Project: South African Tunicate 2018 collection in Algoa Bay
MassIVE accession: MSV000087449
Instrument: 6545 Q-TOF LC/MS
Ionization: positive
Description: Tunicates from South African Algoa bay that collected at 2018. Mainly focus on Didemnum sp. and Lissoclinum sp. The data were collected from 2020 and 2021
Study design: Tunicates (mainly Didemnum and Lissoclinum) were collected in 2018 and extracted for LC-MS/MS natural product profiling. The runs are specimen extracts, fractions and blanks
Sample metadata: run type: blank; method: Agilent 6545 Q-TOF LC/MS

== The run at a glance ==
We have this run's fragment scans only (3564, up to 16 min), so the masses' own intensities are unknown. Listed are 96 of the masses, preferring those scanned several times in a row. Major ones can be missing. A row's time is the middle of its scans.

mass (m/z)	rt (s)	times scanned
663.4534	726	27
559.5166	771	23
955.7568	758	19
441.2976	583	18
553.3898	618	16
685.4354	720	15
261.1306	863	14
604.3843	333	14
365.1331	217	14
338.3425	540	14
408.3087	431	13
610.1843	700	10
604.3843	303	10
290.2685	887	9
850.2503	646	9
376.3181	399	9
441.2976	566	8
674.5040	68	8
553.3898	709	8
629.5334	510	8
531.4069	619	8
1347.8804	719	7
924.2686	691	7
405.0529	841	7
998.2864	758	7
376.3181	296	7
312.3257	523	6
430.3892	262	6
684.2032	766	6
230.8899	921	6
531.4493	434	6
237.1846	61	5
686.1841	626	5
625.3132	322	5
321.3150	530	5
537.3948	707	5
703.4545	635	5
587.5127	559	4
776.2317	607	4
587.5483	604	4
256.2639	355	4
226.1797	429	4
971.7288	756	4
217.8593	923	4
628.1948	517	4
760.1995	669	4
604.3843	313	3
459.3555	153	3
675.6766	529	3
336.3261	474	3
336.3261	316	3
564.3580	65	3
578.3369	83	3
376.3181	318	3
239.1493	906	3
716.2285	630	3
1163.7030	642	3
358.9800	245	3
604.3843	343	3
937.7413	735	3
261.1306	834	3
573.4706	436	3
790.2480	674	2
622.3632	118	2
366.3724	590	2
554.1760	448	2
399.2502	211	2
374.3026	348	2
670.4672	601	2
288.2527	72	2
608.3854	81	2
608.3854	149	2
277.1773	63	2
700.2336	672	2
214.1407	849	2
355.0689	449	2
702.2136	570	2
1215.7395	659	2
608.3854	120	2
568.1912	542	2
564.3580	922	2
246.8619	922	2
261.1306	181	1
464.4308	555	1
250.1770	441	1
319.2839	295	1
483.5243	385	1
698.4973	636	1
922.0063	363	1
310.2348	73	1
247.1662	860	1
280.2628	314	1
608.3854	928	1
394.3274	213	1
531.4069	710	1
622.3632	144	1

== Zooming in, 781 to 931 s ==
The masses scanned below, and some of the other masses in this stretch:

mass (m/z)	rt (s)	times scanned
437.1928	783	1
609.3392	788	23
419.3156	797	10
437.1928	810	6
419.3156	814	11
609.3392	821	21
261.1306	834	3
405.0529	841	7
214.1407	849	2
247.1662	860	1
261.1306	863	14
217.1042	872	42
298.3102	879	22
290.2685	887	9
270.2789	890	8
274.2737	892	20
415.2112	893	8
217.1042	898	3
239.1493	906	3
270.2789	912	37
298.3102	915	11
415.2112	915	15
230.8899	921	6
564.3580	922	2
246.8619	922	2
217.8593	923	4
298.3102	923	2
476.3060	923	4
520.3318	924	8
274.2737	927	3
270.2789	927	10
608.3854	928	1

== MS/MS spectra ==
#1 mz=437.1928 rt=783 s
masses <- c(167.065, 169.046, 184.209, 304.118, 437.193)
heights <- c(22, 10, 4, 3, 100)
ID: Best ion formula, uncertain: C24H30NaO6+. This scan alone may not settle the call.

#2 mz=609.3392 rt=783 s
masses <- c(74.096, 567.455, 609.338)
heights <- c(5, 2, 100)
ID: Best ion formula, uncertain: C34H50NaO8+. This scan alone may not settle the call.

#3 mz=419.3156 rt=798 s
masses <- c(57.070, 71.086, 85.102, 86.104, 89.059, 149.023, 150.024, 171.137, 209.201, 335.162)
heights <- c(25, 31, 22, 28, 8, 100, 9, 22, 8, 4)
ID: Tentative formulas, best first: C26H43O4+ 0.81. Assuming C26H43O4+: fragments: 149.023 C8H5O3+, 85.102 C6H13+, 71.086 C5H11+, 57.070 C4H9+. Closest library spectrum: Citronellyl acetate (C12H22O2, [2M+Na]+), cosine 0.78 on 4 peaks; too weak to name it.

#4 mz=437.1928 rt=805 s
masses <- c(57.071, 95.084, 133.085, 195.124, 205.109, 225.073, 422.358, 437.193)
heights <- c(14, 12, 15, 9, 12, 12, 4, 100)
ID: Best ion formula, uncertain: C24H30NaO6+. This scan alone may not settle the call. Estimated probability 0.86.
Peaks: 437.193 = precursor; 225.073 = C9H14NaO5+; 195.124 = C8H19O5+; 57.071 = C4H9+

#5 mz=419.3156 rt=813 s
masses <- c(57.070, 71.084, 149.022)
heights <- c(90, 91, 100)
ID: Composition C26H43O4+; not identified further. This scan alone may not settle the call.

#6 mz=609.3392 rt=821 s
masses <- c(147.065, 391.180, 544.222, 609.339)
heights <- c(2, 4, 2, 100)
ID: Best ion formula, uncertain: C34H50NaO8+. This scan alone may not settle the call.

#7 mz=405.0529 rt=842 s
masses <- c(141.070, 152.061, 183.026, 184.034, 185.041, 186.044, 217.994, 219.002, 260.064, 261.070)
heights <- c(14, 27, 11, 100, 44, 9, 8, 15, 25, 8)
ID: Best ion formula, uncertain: C24H18ClS2+. Estimated probability 0.75.
Peaks: 219.002 = C12H8ClS+ (loss of C12H10S); 185.041 = C12H9S+; 184.034 = C12H8S+•; 183.026 = C12H7S+; 141.070 = C11H9+

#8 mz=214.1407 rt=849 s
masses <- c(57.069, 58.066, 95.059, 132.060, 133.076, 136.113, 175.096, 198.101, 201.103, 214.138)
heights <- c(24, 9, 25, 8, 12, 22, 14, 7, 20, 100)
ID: Fragments with one fitting formula: 57.069 C4H9+.

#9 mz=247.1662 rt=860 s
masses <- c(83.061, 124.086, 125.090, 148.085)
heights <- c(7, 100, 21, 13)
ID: Best ion formula, uncertain: C12H19N6+. This scan alone may not settle the call. Estimated probability 0.90.
Peaks: 124.086 = C6H10N3+ (loss of C6H9N3); 83.061 = C4H7N2+ (loss of C8H12N4)

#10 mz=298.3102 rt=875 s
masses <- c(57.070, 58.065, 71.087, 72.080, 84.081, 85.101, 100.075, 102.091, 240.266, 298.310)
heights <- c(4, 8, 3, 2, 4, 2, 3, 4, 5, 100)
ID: Composition C19H40NO+; not identified further. This scan alone may not settle the call. Estimated probability 0.97.
Peaks: 298.310 = precursor; 102.091 = C5H12NO+ (loss of C14H28); 100.075 = C5H10NO+ (loss of C14H30); 85.101 = C6H13+; 84.081 = C5H10N+; 72.080 = C4H10N+; 58.065 = C3H8N+; 57.070 = C4H9+
Possible structures for C19H40NO [M]+ (probability): dimethyl-(oxiran-2-ylmethyl)-tetradecylazanium, CCCCCCCCCCCCCC[N+](C)(C)CC1CO1 (12%); not listed (88%)

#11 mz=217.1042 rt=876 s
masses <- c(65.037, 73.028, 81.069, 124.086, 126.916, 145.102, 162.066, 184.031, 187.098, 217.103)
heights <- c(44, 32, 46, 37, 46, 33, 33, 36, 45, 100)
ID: Fragments with one fitting formula: 145.102 C11H13+.

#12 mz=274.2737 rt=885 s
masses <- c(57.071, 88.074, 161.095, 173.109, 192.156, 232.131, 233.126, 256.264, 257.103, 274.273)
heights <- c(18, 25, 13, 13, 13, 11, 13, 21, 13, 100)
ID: Composition C16H36NO2+; not identified further.

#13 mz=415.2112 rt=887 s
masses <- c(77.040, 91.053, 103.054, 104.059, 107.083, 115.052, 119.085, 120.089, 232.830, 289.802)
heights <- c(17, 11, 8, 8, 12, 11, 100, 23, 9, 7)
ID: Composition C24H31O6+; not identified further. This scan alone may not settle the call. Estimated probability 0.95.
Peaks: 119.085 = C9H11+; 103.054 = C8H7+

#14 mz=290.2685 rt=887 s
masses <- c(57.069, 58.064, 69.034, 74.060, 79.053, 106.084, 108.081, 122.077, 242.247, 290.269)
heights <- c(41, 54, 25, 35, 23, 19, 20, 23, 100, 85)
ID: Best ion formula, uncertain: C16H36NO3+. Estimated probability 0.85.
Peaks: 290.269 = precursor; 242.247 = C15H32NO+ (loss of CH4O2); 108.081 = C7H10N+; 74.060 = C3H8NO+; 69.034 = C4H5O+; 58.064 = C3H8N+; 57.069 = C4H9+
Possible structures for C16H32O3 [M+NH4]+ (probability): 16-hydroxypalmitic acid, O=C(O)CCCCCCCCCCCCCCCO (24%); hydroxyhexadecanoate, CCCCCCCCCCCCCCC(O)C(=O)O (4%); not listed (72%)

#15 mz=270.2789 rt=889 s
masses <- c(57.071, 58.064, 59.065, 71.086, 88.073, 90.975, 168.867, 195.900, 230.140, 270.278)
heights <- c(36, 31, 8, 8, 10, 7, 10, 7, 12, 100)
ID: C17H36NO+; most likely C17H35NO as [M+H]+. No structure assigned.

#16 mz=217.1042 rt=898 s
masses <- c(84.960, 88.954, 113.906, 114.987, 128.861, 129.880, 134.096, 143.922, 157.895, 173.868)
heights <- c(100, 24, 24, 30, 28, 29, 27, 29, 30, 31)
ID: No annotation.

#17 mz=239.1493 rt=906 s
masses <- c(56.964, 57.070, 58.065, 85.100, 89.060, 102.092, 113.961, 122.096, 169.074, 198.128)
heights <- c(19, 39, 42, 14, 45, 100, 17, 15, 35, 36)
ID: Best ion formula, uncertain: C10H23O6+. This spectrum alone may not be enough to confirm it. Much of the strong signal is not assigned to this ion.

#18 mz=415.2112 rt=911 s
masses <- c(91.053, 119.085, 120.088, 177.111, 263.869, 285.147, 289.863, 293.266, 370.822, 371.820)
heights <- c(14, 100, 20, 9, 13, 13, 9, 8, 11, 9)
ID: C24H31O6+; most likely C24H30O6 as [M+H]+. No structure assigned. Estimated probability 0.79.
Peaks: 285.147 = C18H21O3+ (loss of C6H10O3); 119.085 = C9H11+; 91.053 = C7H7+

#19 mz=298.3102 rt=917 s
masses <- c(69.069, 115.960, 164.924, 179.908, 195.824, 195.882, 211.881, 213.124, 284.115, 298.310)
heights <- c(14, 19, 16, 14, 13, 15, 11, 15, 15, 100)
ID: Best ion formula, uncertain: C19H40NO+. Much of the strong signal is not assigned to this ion.

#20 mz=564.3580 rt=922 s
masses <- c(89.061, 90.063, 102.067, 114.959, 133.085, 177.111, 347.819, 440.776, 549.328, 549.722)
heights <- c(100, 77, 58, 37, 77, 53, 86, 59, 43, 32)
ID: Best ion formula, uncertain: C24H54NO13+. Much of the strong signal is not assigned to this ion.

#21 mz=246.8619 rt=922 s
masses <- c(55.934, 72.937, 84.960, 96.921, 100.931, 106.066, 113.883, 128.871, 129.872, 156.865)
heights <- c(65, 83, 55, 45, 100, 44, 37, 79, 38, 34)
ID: Reads as inorganic or metal-containing ion. Estimated probability 0.65.

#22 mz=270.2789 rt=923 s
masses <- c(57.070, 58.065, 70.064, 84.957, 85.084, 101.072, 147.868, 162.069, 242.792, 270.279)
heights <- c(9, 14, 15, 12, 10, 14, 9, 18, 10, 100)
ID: Best ion formula, uncertain: C17H36NO+.

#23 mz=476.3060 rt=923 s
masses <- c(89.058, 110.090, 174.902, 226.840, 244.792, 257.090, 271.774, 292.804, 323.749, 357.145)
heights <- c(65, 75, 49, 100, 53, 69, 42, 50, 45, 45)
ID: Best ion formula, uncertain: C20H46NO11+. This scan alone may not settle the call. Much of the strong signal is not assigned to this ion.

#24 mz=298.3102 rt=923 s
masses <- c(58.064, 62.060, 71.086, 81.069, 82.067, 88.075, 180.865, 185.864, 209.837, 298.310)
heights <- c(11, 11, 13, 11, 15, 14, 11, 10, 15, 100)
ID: Best ion formula, uncertain: C19H40NO+. Possibly formed in the source.

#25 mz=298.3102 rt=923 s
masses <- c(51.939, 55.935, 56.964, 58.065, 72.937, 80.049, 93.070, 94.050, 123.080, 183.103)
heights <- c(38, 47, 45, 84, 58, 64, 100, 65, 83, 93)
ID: Best ion formula, uncertain: C19H40NO+. Possibly formed in the source. Much of the strong signal is not assigned to this ion.

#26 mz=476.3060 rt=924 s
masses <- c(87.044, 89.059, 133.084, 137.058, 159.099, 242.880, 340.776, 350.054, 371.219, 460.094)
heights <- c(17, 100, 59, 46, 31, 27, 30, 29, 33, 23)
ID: Likely decaethylene glycol, OCCOCCOCCOCCOCCOCCOCCOCCOCCOCCO (C20H42O11, [M+NH4]+). Much of the strong signal is not assigned to this ion.

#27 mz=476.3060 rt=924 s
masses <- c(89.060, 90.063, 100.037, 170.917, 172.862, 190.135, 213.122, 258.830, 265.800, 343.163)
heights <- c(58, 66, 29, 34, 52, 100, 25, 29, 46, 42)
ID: Best ion formula, uncertain: C20H46NO11+. This scan alone may not settle the call. Much of the strong signal is not assigned to this ion.

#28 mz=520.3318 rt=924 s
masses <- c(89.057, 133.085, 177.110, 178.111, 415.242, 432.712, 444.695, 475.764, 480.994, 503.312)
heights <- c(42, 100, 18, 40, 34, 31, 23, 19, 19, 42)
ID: Best ion formula, uncertain: C22H50NO12+.

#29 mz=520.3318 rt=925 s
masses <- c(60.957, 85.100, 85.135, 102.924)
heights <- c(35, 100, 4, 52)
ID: Likely undecaethylene glycol, OCCOCCOCCOCCOCCOCCOCCOCCOCCOCCOCCO (C22H46O12, [M+NH4]+). This scan alone may not settle the call. Estimated probability 0.87.
Peaks: 85.100 = C6H13+
Possible structures for C22H46O12 [M+NH4]+ (probability): undecaethylene glycol, OCCOCCOCCOCCOCCOCCOCCOCCOCCOCCOCCO (87%); not listed (13%)

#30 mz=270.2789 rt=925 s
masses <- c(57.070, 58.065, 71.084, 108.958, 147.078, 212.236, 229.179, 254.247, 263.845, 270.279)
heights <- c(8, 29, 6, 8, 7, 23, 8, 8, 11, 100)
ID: Best ion formula, uncertain: C17H36NO+. Estimated probability 0.83.
Peaks: 270.279 = precursor; 254.247 = C16H32NO+ (loss of CH4); 212.236 = C14H30N+ (loss of C3H6O); 58.065 = C3H8N+; 57.070 = C4H9+
Possible structures for C17H35NO [M+H]+ (probability): N-methyl-N-[2-(oxiran-2-yl)ethyl]dodecan-1-amine, CCCCCCCCCCCCN(C)CCC1CO1 (11%); 2,6-dimethyl-4-undecylmorpholine, CCCCCCCCCCCN1CC(C)OC(C)C1 (3%); not listed (86%)

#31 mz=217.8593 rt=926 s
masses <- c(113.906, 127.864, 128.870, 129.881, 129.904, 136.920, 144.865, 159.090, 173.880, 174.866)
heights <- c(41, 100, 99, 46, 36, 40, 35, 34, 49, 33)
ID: Reads as inorganic or metal-containing ion. Estimated probability 0.65.

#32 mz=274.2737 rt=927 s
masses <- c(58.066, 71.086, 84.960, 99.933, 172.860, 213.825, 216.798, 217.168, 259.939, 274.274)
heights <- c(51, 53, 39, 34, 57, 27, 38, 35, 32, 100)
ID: Best ion formula, uncertain: C16H36NO2+. Much of the strong signal is not assigned to this ion.

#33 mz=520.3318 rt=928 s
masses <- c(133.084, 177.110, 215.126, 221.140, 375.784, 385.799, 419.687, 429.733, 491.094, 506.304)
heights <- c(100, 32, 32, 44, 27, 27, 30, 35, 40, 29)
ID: Best ion formula, uncertain: C22H50NO12+. Much of the strong signal is not assigned to this ion.

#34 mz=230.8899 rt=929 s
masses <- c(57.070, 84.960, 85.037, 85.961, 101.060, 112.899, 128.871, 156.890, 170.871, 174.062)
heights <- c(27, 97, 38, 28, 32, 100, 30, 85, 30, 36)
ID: Best ion formula, uncertain: C4HBrNaO5+. This scan alone may not settle the call. Much of the strong signal is not assigned to this ion.

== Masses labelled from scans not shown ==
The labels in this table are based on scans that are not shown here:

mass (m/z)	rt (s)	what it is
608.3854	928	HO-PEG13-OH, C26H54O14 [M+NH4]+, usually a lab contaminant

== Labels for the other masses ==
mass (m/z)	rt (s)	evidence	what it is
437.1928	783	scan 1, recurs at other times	tentatively C24H30NaO6+ (perhaps background, or a peak's tail)
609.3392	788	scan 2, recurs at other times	tentatively C34H50NaO8+ (perhaps background, or a peak's tail)
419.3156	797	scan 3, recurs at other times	no label (perhaps background, or a peak's tail)
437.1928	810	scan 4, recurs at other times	tentatively C24H30NaO6+ (perhaps background, or a peak's tail)
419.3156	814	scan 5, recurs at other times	probably C26H43O4+ (perhaps background, or a peak's tail)
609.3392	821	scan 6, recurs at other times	tentatively C34H50NaO8+ (perhaps background, or a peak's tail)
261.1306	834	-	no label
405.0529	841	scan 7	tentatively C24H18ClS2+
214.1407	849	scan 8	no label
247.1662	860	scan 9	tentatively C12H19N6+
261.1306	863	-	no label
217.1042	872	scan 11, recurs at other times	no label (perhaps background, or a peak's tail)
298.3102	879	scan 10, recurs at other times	probably C19H40NO+ (perhaps background, or a peak's tail)
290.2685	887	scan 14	tentatively C16H36NO3+
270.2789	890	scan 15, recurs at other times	probably C17H35NO [M+H]+ (perhaps background, or a peak's tail)
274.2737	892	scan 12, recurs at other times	probably C16H36NO2+ (perhaps background, or a peak's tail)
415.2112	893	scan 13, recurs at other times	probably C24H31O6+ (perhaps background, or a peak's tail)
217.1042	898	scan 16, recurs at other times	no label (perhaps background, or a peak's tail)
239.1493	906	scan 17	tentatively C10H23O6+ (the spectrum may be mixed)
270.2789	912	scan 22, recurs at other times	tentatively C17H36NO+ (perhaps background, or a peak's tail)
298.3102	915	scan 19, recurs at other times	tentatively C19H40NO+ (the spectrum may be mixed) (perhaps background, or a peak's tail)
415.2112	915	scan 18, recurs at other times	probably C24H30O6 [M+H]+ (perhaps background, or a peak's tail)
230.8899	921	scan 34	tentatively C4HBrNaO5+ (the spectrum may be mixed)
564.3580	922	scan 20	tentatively C24H54NO13+ (the spectrum may be mixed)
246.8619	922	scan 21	probably an inorganic or metal-containing ion
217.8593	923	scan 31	probably an inorganic or metal-containing ion
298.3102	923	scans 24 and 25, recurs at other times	tentatively C19H40NO+ (perhaps background, or a peak's tail)
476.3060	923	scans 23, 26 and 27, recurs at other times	likely decaethylene glycol, C20H42O11 [M+NH4]+ (the spectrum may be mixed), usually a lab contaminant (perhaps background, or a peak's tail)
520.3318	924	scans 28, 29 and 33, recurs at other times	likely undecaethylene glycol, C22H46O12 [M+NH4]+, usually a lab contaminant (perhaps background, or a peak's tail)
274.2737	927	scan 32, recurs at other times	tentatively C16H36NO2+ (the spectrum may be mixed) (perhaps background, or a peak's tail)
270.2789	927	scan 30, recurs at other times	tentatively C17H36NO+ (perhaps background, or a peak's tail)